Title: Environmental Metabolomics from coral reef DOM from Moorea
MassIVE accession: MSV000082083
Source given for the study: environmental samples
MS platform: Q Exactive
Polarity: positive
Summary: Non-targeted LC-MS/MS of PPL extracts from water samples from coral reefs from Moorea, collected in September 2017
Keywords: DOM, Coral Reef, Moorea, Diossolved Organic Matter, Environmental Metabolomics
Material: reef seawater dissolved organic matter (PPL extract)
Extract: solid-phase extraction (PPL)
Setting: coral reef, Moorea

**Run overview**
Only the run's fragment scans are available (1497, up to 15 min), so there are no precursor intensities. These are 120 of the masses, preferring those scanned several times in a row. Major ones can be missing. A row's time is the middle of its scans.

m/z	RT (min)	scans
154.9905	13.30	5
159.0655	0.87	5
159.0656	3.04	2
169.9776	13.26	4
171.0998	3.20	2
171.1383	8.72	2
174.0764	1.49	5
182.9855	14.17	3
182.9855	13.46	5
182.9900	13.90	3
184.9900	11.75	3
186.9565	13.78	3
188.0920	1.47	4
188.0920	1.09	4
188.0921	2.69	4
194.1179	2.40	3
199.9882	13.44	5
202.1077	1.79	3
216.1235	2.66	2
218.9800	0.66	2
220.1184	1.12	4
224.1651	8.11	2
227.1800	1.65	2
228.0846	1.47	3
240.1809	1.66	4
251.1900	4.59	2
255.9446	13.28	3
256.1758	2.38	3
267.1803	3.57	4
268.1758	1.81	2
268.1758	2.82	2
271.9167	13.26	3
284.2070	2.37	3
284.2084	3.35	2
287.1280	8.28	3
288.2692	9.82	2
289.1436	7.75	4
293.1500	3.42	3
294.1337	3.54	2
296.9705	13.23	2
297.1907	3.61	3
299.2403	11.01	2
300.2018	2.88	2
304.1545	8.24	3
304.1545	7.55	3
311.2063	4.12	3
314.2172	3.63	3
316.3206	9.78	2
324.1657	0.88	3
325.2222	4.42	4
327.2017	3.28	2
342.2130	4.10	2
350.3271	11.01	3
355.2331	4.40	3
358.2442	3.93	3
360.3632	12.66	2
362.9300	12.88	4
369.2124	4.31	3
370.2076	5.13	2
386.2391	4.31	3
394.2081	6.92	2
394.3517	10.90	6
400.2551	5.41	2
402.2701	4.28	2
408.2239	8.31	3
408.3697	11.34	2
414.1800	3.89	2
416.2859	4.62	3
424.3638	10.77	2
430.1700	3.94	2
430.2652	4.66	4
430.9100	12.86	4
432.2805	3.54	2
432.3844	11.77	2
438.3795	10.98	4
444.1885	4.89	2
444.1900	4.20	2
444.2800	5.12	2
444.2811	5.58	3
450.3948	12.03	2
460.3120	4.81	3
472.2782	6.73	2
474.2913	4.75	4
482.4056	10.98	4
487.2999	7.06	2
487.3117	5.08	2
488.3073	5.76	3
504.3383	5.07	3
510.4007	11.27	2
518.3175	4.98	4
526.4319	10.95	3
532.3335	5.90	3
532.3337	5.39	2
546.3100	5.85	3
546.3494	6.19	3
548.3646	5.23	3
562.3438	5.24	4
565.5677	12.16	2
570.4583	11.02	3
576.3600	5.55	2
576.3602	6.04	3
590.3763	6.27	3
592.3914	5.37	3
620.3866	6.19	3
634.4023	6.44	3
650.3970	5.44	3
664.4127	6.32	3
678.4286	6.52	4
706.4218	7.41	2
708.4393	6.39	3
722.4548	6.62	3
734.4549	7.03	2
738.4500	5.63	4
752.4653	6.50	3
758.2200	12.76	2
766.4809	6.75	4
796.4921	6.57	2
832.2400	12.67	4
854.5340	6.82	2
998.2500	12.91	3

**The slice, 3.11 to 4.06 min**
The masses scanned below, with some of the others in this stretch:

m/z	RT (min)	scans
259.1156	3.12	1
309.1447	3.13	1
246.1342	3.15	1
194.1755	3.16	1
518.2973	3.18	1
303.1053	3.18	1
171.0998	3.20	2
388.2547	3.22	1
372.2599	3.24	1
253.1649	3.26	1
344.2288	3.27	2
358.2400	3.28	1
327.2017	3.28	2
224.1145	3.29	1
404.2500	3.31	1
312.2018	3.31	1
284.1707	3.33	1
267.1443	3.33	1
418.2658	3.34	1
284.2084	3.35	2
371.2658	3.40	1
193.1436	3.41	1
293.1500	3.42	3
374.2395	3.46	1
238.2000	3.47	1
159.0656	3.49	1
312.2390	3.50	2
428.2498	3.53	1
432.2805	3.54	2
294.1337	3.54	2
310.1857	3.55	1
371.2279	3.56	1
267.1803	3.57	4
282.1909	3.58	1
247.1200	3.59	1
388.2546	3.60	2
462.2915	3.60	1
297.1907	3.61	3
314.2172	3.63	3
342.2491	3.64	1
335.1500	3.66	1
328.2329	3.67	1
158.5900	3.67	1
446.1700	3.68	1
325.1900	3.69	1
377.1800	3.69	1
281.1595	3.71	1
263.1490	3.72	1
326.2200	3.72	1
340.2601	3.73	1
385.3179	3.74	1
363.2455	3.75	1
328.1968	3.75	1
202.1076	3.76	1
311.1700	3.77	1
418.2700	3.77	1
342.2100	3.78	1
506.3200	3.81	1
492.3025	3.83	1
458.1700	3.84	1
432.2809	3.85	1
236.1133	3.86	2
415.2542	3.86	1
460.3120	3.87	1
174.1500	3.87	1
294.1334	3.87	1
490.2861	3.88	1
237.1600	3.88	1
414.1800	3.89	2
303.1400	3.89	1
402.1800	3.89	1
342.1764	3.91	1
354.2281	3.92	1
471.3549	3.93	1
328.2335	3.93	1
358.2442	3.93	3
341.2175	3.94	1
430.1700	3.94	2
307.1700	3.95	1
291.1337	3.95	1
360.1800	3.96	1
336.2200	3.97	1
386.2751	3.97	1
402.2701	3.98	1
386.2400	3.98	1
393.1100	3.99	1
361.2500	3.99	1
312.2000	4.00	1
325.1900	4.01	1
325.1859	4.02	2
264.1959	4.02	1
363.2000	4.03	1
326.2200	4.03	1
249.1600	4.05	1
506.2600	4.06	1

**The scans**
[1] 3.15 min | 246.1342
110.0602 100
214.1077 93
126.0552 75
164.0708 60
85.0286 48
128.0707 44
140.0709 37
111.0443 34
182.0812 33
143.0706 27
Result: Neutral losses: CH4O to 214.1077. Assigned ions: 214.1077 C10H16NO4+, 126.0552 C6H8NO2+, 110.0602 C6H8NO+. C11H20NO5+; most likely C11H19NO5 as [M+H]+. No structure assigned.

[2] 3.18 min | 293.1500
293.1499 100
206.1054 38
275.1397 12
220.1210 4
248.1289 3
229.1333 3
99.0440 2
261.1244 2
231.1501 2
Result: Assigned product ions: 275.1397 C15H19N2O3+, 261.1244 C14H17N2O3+, 248.1289 C14H18NO3+, 231.1501 C14H19N2O+, 229.1333 C14H17N2O+, 99.0440 C5H7O2+. C15H21N2O4+; most likely C15H20N2O4 as [M+H]+. No structure assigned.

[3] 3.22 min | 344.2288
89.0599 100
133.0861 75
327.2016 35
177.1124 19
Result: C14H30O8, seen as [M+NH4]+; assigned to heptaethylene glycol, OCCOCCOCCOCCOCCOCCOCCO. Class: Organooxygen compounds.
Ranked candidates for C14H30O8 [M+NH4]+: heptaethylene glycol, OCCOCCOCCOCCOCCOCCOCCO: 0.96; not listed: 0.04

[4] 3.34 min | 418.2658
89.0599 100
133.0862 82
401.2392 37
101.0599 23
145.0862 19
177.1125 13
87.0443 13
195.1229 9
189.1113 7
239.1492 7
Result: C17H40NO10+; most likely C17H36O10 as [M+NH4]+. No structure assigned.
Ranked candidates for C17H36O10 [M+NH4]+: OCCOCCOCCOCCOCCOCC(O)COCCOCCO (in silico): 0.08; OCCOCCOCCOCCOCC(O)COCCOCCOCCO (in silico): 0.07; not listed: 0.85

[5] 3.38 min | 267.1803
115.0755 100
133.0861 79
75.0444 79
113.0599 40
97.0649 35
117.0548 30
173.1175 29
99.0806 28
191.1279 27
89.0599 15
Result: Fragments: 115.0755 C6H11O2+, 113.0599 C6H9O2+, 75.0444 C3H7O2+. C12H27O6+; most likely C12H26O6 as [M+H]+. No structure assigned.
Ranked candidates for C12H26O6 [M+H]+: 1-[2,3-bis(2-hydroxypropoxy)propoxy]propan-2-ol, CC(O)COCC(COCC(C)O)OCC(C)O: 0.17; CC(O)COCC(O)COCC(C)OCC(C)O (in silico): 0.07; 3-[2,3-bis(3-hydroxypropoxy)propoxy]propan-1-ol, OCCCOCC(COCCCO)OCCCO: 0.04; 2-[2,3-bis(2-hydroxypropoxy)propoxy]propan-1-ol, CC(O)COCC(COC(C)CO)OCC(C)O: 0.04; not listed: 0.68

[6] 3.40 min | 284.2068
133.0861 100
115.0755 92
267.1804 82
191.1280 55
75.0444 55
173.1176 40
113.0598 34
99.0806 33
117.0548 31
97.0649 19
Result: C12H30NO6+; most likely C12H26O6 as [M+NH4]+. No structure assigned.
Ranked candidates for C12H26O6 [M+NH4]+: 3-[2,3-bis(3-hydroxypropoxy)propoxy]propan-1-ol, OCCCOCC(COCCCO)OCCCO: 0.23; 1-[2,3-bis(2-hydroxypropoxy)propoxy]propan-2-ol, CC(O)COCC(COCC(C)O)OCC(C)O: 0.10; not listed: 0.67

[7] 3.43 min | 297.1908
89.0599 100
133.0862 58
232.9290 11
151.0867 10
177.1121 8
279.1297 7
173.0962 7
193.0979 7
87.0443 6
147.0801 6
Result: C13H29O7+; most likely C13H28O7 as [M+H]+. No structure assigned. Class: Organooxygen compounds.

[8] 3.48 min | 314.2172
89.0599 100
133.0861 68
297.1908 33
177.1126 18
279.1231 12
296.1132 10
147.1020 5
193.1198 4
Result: Elutes with scan 7, and the two masses fit one molecule, C13H28O7, as [M+H]+ there and [M+NH4]+ here. The ion is then C13H32NO7+.

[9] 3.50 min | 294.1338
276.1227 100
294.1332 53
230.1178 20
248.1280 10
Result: C15H20NO5+; most likely C15H19NO5 as [M+H]+. No structure assigned.

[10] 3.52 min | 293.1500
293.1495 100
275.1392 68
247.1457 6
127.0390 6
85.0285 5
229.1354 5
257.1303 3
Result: The ion is C15H21N2O4+.

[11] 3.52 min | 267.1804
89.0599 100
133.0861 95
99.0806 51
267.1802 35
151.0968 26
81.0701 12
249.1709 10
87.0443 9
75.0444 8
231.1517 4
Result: Assigned ions: 151.0968 C6H15O4+, 99.0806 C6H11O+, 89.0599 C4H9O2+, 81.0701 C6H9+. C12H27O6+; most likely C12H26O6 as [M+H]+. No structure assigned.

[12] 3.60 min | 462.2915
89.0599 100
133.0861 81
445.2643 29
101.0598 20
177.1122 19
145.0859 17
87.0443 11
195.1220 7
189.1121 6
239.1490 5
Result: Peaks explained: 445.2643 C19H41O11+, 177.1122 C8H17O4+, 101.0598 C5H9O2+, 89.0599 C4H9O2+. C19H44NO11+; most likely C19H40O11 as [M+NH4]+. No structure assigned.

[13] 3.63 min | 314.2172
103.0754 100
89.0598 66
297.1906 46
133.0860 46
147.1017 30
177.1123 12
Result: This mass peaks at the same time as that of scan 7, and together they fit one molecule, C13H28O7, as [M+H]+ there and [M+NH4]+ here. Neutral losses: NH3 to 297.1906. Likely hexaethylene glycol monomethyl ether, COCCOCCOCCOCCOCCOCCO (C13H28O7, [M+NH4]+). Class: Organooxygen compounds.
Ranked candidates for C13H28O7 [M+NH4]+: hexaethylene glycol monomethyl ether, COCCOCCOCCOCCOCCOCCO: 0.80; not listed: 0.20

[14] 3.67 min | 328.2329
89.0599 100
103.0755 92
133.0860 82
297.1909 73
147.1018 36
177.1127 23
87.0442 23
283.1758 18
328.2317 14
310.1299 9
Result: Neutral losses: CH5N to 297.1909, C2H7N to 283.1758. C14H34NO7+; most likely C14H30O7 as [M+NH4]+. No structure assigned.
Ranked candidates for C14H30O7 [M+NH4]+: COCCOCCOCCOCCOCCOCCOC: 0.16; COCCOCCOCCOCCCOCCOCCO: 0.08; CCOCCOCCOCCOCCOCCOCCO: 0.03; not listed: 0.73

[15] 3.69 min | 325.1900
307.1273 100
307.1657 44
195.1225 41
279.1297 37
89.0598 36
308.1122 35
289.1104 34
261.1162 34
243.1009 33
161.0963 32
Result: Low-mass fragments fit 89.0598 C4H9O2+. Often a marker: 89.0598 (polyethylene glycol unit); isomers are possible.

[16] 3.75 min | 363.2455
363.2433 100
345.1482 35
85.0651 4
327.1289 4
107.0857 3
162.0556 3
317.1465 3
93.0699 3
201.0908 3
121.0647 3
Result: Low-mass fragments fit 121.0647 C8H9O+, 107.0857 C8H11+, 93.0699 C7H9+, 85.0651 C5H9O+.

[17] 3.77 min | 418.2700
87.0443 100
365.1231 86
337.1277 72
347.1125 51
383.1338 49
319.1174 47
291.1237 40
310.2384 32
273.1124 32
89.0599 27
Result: Low-mass fragments fit 89.0599 C4H9O2+, 87.0443 C4H7O2+. Often a marker: 89.0599 (polyethylene glycol unit); isomers are possible.

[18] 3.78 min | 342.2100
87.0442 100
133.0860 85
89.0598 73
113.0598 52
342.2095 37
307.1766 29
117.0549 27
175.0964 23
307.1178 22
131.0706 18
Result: Low-mass fragments fit 131.0706 C6H11O3+, 117.0549 C5H9O3+, 113.0598 C6H9O2+, 89.0598 C4H9O2+, 87.0442 C4H7O2+. Often a marker: 89.0598 (polyethylene glycol unit); isomers are possible.

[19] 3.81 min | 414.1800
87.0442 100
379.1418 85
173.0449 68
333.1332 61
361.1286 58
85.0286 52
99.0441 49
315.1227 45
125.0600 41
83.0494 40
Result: Reads as metal adduct ion. This scan alone may not settle the call.

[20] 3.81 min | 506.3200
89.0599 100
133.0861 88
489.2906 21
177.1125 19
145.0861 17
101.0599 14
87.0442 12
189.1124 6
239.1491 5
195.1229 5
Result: Fragment formulas: 489.2906 C21H45O12+, 177.1125 C8H17O4+, 145.0861 C7H13O3+, 89.0599 C4H9O2+. C21H48NO12+; most likely C21H44O12 as [M+NH4]+. No structure assigned.
Ranked candidates for C21H44O12 [M+NH4]+: OCCOCCOCCOCCOCCOCC(O)COCCOCCOCCOCCO (in silico): 0.06; OCCOCCOCCOCCOCCOCCOCC(O)COCCOCCOCCO (in silico): 0.06; not listed: 0.88

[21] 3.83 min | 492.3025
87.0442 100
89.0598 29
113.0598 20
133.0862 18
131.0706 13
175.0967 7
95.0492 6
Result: Tentatively OCCOCCOCCOCCOCCOOCCOCCOCCOCCOCCO or a related isomer (C20H42O12, [M+NH4]+).
Ranked candidates for C20H42O12 [M+NH4]+: OCCOCCOCCOCCOCCOOCCOCCOCCOCCOCCO: 0.20; not listed: 0.80

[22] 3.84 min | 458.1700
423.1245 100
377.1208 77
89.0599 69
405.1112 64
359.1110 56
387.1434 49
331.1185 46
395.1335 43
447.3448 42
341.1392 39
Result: Low-mass fragments fit 89.0599 C4H9O2+. Often a marker: 89.0599 (polyethylene glycol unit); isomers are possible.

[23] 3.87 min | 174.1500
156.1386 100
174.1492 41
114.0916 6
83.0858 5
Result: Neutral losses: H2O to 156.1386. Low-mass fragments fit 156.1386 C9H18NO+, 114.0916 C6H12NO+, 83.0858 C6H11+.

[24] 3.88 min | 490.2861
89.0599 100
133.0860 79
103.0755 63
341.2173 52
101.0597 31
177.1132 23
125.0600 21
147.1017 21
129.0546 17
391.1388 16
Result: C20H44NO12+; most likely C10H20O6 as [2M+NH4]+. No structure assigned. This ion alone may not settle the call.

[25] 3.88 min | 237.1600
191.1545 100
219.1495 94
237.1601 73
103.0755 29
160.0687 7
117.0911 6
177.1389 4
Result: C13H21N2O2+; most likely C13H20N2O2 as [M+H]+. No structure assigned.

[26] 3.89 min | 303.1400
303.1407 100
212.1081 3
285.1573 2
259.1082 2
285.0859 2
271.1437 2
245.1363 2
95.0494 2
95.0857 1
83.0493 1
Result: Low-mass fragments fit 95.0857 C7H11+, 95.0494 C6H7O+, 83.0493 C5H7O+.

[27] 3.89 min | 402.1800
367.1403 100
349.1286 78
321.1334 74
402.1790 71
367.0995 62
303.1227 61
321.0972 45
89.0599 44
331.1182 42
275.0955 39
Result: Reads as metal adduct ion.

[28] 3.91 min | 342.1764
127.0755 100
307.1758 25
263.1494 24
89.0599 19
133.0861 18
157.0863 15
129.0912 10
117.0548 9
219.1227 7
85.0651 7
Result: C13H28NO9+; most likely C13H24O9 as [M+NH4]+. No structure assigned. This scan alone may not settle the call.

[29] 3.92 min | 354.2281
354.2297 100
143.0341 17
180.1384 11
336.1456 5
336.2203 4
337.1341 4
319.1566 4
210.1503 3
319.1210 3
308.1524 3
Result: Tentative composition C19H32NO5+. This ion alone may not settle the call.

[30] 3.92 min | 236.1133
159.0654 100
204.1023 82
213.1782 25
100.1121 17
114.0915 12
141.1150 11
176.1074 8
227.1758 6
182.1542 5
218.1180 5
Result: Tentatively triacetin, CC(=O)OCC(COC(C)=O)OC(C)=O (C9H14O6, [M+NH4]+). This scan alone may not settle the call.
Ranked candidates for C9H14O6 [M+NH4]+: triacetin, CC(=O)OCC(COC(C)=O)OC(C)=O: 0.52; not listed: 0.48

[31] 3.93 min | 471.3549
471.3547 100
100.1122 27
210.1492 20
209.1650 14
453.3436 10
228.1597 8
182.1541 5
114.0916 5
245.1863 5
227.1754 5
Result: Neutral losses: H2O to 453.3436. Tentatively NCCCCCCNC(=O)CCCCC(=O)NCCCCCCNC(=O)CCCCC(=O)O or a related isomer (C24H46N4O5, [M+H]+).
Ranked candidates for C24H46N4O5 [M+H]+: NCCCCCCNC(=O)CCCCC(=O)NCCCCCCNC(=O)CCCCC(=O)O: 0.40; not listed: 0.60

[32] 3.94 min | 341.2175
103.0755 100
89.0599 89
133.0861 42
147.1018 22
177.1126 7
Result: Fragments: 177.1126 C8H17O4+, 147.1018 C7H15O3+, 103.0755 C5H11O2+, 89.0599 C4H9O2+. Tentatively COCCOCCOCCOCCOCCOCCOCCO (C15H32O8, [M+H]+).
Ranked candidates for C15H32O8 [M+H]+: COCCOCCOCCOCCOCCOCCOCCO: 0.70; not listed: 0.30

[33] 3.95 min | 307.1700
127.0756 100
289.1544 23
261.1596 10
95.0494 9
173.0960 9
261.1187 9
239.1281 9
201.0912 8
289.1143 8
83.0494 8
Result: Low-mass fragments fit 173.0960 C12H13O+, 127.0756 C7H11O2+, 95.0494 C6H7O+, 83.0494 C5H7O+. Formula candidates: C21H23O2+ 0.37.

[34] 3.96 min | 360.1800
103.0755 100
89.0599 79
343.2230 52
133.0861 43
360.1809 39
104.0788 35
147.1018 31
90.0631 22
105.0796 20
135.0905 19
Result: Low-mass fragments fit 147.1018 C7H15O3+, 103.0755 C5H11O2+, 89.0599 C4H9O2+. Often a marker: 89.0599 (polyethylene glycol unit); isomers are possible.

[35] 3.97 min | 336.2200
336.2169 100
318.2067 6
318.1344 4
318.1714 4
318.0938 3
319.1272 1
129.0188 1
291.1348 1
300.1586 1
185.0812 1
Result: Low-mass fragments fit 129.0188 C5H5O4+.

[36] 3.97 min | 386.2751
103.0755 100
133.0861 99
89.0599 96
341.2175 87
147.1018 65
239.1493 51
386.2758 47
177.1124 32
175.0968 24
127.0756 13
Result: Neutral losses: C2H7N to 341.2175. Tentative composition C17H40NO8+.

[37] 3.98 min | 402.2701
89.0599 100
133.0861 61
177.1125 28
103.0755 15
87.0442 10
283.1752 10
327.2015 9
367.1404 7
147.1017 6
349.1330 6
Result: C17H40NO9+; most likely C17H36O9 as [M+NH4]+. No structure assigned.

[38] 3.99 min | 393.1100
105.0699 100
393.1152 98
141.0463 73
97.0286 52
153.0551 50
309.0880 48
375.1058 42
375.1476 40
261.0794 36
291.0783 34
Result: Low-mass fragments fit 153.0551 C8H9O3+, 105.0699 C8H9+, 97.0286 C5H5O2+.

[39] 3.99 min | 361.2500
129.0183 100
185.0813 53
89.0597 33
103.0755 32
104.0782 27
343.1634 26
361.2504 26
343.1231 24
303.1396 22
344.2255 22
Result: Low-mass fragments fit 129.0183 C5H5O4+, 103.0755 C5H11O2+, 89.0597 C4H9O2+. Often a marker: 89.0597 (polyethylene glycol unit); isomers are possible. Formula candidates: C19H38O4P+ 0.54. If right, neutral C19H37O4P, [M+H]+.

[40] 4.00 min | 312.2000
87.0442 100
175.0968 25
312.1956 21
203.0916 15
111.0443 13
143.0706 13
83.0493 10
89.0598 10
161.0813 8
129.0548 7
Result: Low-mass fragments fit 111.0443 C6H7O2+, 89.0598 C4H9O2+, 87.0442 C4H7O2+, 83.0493 C5H7O+.

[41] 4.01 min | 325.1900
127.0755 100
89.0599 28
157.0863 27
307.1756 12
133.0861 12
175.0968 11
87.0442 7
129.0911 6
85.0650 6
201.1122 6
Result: Low-mass fragments fit 129.0911 C7H13O2+, 127.0755 C7H11O2+, 89.0599 C4H9O2+, 87.0442 C4H7O2+, 85.0650 C5H9O+. Often a marker: 89.0599 (polyethylene glycol unit); isomers are possible.

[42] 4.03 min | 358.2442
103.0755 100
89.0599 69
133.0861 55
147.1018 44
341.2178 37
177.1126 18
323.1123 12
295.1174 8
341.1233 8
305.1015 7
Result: Comes out with scan 32, and the two masses fit one molecule, C15H32O8, as [M+H]+ there and [M+NH4]+ here. Neutral losses: NH3 to 341.2178. Tentatively COCCOCCOCCOCCOCCOCCOCCO or a related isomer (C15H32O8, [M+NH4]+). Class: Organooxygen compounds.
Ranked candidates for C15H32O8 [M+NH4]+: COCCOCCOCCOCCOCCOCCOCCO: 0.40; not listed: 0.60

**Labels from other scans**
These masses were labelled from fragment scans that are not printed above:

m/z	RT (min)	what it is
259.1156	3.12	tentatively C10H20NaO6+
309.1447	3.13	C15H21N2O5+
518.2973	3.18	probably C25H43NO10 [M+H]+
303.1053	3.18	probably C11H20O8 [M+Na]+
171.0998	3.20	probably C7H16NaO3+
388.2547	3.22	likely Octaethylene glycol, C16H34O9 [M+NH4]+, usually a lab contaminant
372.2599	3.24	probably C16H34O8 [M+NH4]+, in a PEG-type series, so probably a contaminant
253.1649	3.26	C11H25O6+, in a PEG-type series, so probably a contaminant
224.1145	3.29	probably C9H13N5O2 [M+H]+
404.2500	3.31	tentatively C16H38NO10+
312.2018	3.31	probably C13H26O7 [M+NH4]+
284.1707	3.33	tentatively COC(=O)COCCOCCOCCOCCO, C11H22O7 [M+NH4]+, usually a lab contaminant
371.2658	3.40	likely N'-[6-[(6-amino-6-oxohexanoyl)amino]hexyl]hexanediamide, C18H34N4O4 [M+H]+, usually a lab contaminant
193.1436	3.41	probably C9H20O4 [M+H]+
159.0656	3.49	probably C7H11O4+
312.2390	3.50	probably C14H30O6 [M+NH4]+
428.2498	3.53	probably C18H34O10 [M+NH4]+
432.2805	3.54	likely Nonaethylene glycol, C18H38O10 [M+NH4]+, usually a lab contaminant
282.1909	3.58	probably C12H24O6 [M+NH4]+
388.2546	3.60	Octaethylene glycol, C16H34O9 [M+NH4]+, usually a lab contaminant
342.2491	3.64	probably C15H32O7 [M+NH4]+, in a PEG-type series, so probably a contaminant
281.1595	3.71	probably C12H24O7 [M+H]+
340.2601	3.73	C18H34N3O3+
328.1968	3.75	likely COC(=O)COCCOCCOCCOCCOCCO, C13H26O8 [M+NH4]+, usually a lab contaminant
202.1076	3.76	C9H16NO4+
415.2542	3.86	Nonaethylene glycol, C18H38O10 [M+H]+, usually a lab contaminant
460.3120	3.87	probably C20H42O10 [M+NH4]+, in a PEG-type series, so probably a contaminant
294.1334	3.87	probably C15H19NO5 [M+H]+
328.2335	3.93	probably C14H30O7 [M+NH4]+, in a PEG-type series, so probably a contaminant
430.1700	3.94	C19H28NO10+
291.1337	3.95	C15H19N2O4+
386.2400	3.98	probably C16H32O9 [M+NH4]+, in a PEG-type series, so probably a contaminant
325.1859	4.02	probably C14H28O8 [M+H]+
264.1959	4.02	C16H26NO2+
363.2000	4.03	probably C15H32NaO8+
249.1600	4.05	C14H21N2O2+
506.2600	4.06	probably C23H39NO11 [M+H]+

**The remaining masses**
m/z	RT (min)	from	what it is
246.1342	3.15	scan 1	probably C11H19NO5 [M+H]+
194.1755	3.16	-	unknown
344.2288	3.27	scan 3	heptaethylene glycol, C14H30O8 [M+NH4]+, usually a lab contaminant
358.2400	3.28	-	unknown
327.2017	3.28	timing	probably [M+H]+ of the molecule that gives 344.2288 (heptaethylene glycol), usually a lab contaminant
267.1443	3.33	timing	probably [M+H]+ of the molecule that gives 284.1707 (tentatively COC(=O)COCCOCCOCCOCCO), usually a lab contaminant
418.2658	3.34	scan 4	probably C17H36O10 [M+NH4]+
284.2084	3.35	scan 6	probably C12H26O6 [M+NH4]+, in a PEG-type series, so probably a contaminant
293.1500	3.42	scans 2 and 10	probably C15H20N2O4 [M+H]+
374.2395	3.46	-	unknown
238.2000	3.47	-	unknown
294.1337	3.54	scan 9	probably C15H19NO5 [M+H]+
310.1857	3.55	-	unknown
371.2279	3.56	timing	probably [M+H]+ of the molecule that gives 388.2546 (Octaethylene glycol), usually a lab contaminant
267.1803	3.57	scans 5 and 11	probably C12H26O6 [M+H]+
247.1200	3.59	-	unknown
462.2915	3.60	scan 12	probably C19H40O11 [M+NH4]+
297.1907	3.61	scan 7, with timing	probably [M+H]+ of the molecule that gives 314.2172 (likely hexaethylene glycol monomethyl ether), usually a lab contaminant
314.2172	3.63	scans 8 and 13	likely hexaethylene glycol monomethyl ether, C13H28O7 [M+NH4]+, usually a lab contaminant
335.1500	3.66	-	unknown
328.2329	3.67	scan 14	probably C14H30O7 [M+NH4]+, in a PEG-type series, so probably a contaminant
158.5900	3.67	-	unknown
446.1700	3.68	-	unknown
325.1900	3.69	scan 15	unknown
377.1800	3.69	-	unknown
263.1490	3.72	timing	probably [M+H-H2O]+ of the molecule that gives 281.1595 (C12H24O7)
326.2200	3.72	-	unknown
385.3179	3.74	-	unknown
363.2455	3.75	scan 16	unknown
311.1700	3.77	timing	probably [M+H]+ of the molecule that gives 328.1968 (likely COC(=O)COCCOCCOCCOCCOCCO), usually a lab contaminant
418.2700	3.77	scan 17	unknown
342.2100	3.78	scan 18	unknown
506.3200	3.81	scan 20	probably C21H44O12 [M+NH4]+
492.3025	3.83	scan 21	tentatively OCCOCCOCCOCCOCCOOCCOCCOCCOCCOCCO or an isomer, C20H42O12 [M+NH4]+, usually a lab contaminant
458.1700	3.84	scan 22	unknown
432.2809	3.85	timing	probably [M+NH4]+ of the molecule that gives 415.2542 (Nonaethylene glycol), usually a lab contaminant
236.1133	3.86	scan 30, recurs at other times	tentatively triacetin, C9H14O6 [M+NH4]+ (perhaps background, or a peak's tail)
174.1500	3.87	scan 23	unknown
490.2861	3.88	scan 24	probably C10H20O6 [2M+NH4]+
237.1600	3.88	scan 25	probably C13H20N2O2 [M+H]+
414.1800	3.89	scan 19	probably a metal adduct ion
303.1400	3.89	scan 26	unknown
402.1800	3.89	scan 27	probably a metal adduct ion
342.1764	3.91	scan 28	probably C13H24O9 [M+NH4]+
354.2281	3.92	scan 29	tentatively C19H32NO5+
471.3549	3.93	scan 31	tentatively NCCCCCCNC(=O)CCCCC(=O)NCCCCCCNC(=O)CCCCC(=O)O or an isomer, C24H46N4O5 [M+H]+, usually a lab contaminant
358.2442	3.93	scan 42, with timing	probably [M+NH4]+ of the molecule that gives 341.2175 (tentatively COCCOCCOCCOCCOCCOCCOCCO), usually a lab contaminant
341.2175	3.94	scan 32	tentatively COCCOCCOCCOCCOCCOCCOCCO, C15H32O8 [M+H]+, usually a lab contaminant
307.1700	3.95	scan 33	unknown
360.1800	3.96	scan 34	unknown
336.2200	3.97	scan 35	unknown
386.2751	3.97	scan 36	tentatively C17H40NO8+, in a PEG-type series, so probably a contaminant
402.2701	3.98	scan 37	probably C17H36O9 [M+NH4]+, in a PEG-type series, so probably a contaminant
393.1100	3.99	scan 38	unknown
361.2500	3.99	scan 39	unknown
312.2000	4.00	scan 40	unknown
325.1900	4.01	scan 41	unknown
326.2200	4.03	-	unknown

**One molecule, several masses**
- At 3.27 min, 2 masses probably come from one molecule, heptaethylene glycol (C14H30O8), usually a lab contaminant: 344.2288 [M+NH4]+ and 327.2017 [M+H]+.
- At 3.33 min, 2 masses probably come from one molecule, tentatively COC(=O)COCCOCCOCCOCCO (C11H22O7), usually a lab contaminant: 284.1707 [M+NH4]+ and 267.1443 [M+H]+.
- At 3.60 min, 2 masses probably come from one molecule, Octaethylene glycol (C16H34O9), usually a lab contaminant: 388.2546 [M+NH4]+ and 371.2279 [M+H]+.
- At 3.63 min, 2 masses probably come from one molecule, likely hexaethylene glycol monomethyl ether (C13H28O7), usually a lab contaminant: 314.2172 [M+NH4]+ and 297.1907 [M+H]+.
- At 3.71 min, 2 masses probably come from one molecule, C12H24O7: 281.1595 [M+H]+ and 263.1490 [M+H-H2O]+.
- At 3.75 min, 2 masses probably come from one molecule, likely COC(=O)COCCOCCOCCOCCOCCO (C13H26O8), usually a lab contaminant: 328.1968 [M+NH4]+ and 311.1700 [M+H]+.
- At 3.86 min, 2 masses probably come from one molecule, Nonaethylene glycol (C18H38O10), usually a lab contaminant: 415.2542 [M+H]+ and 432.2809 [M+NH4]+.
- At 3.94 min, 2 masses probably come from one molecule, tentatively COCCOCCOCCOCCOCCOCCOCCO (C15H32O8), usually a lab contaminant: 341.2175 [M+H]+ and 358.2442 [M+NH4]+.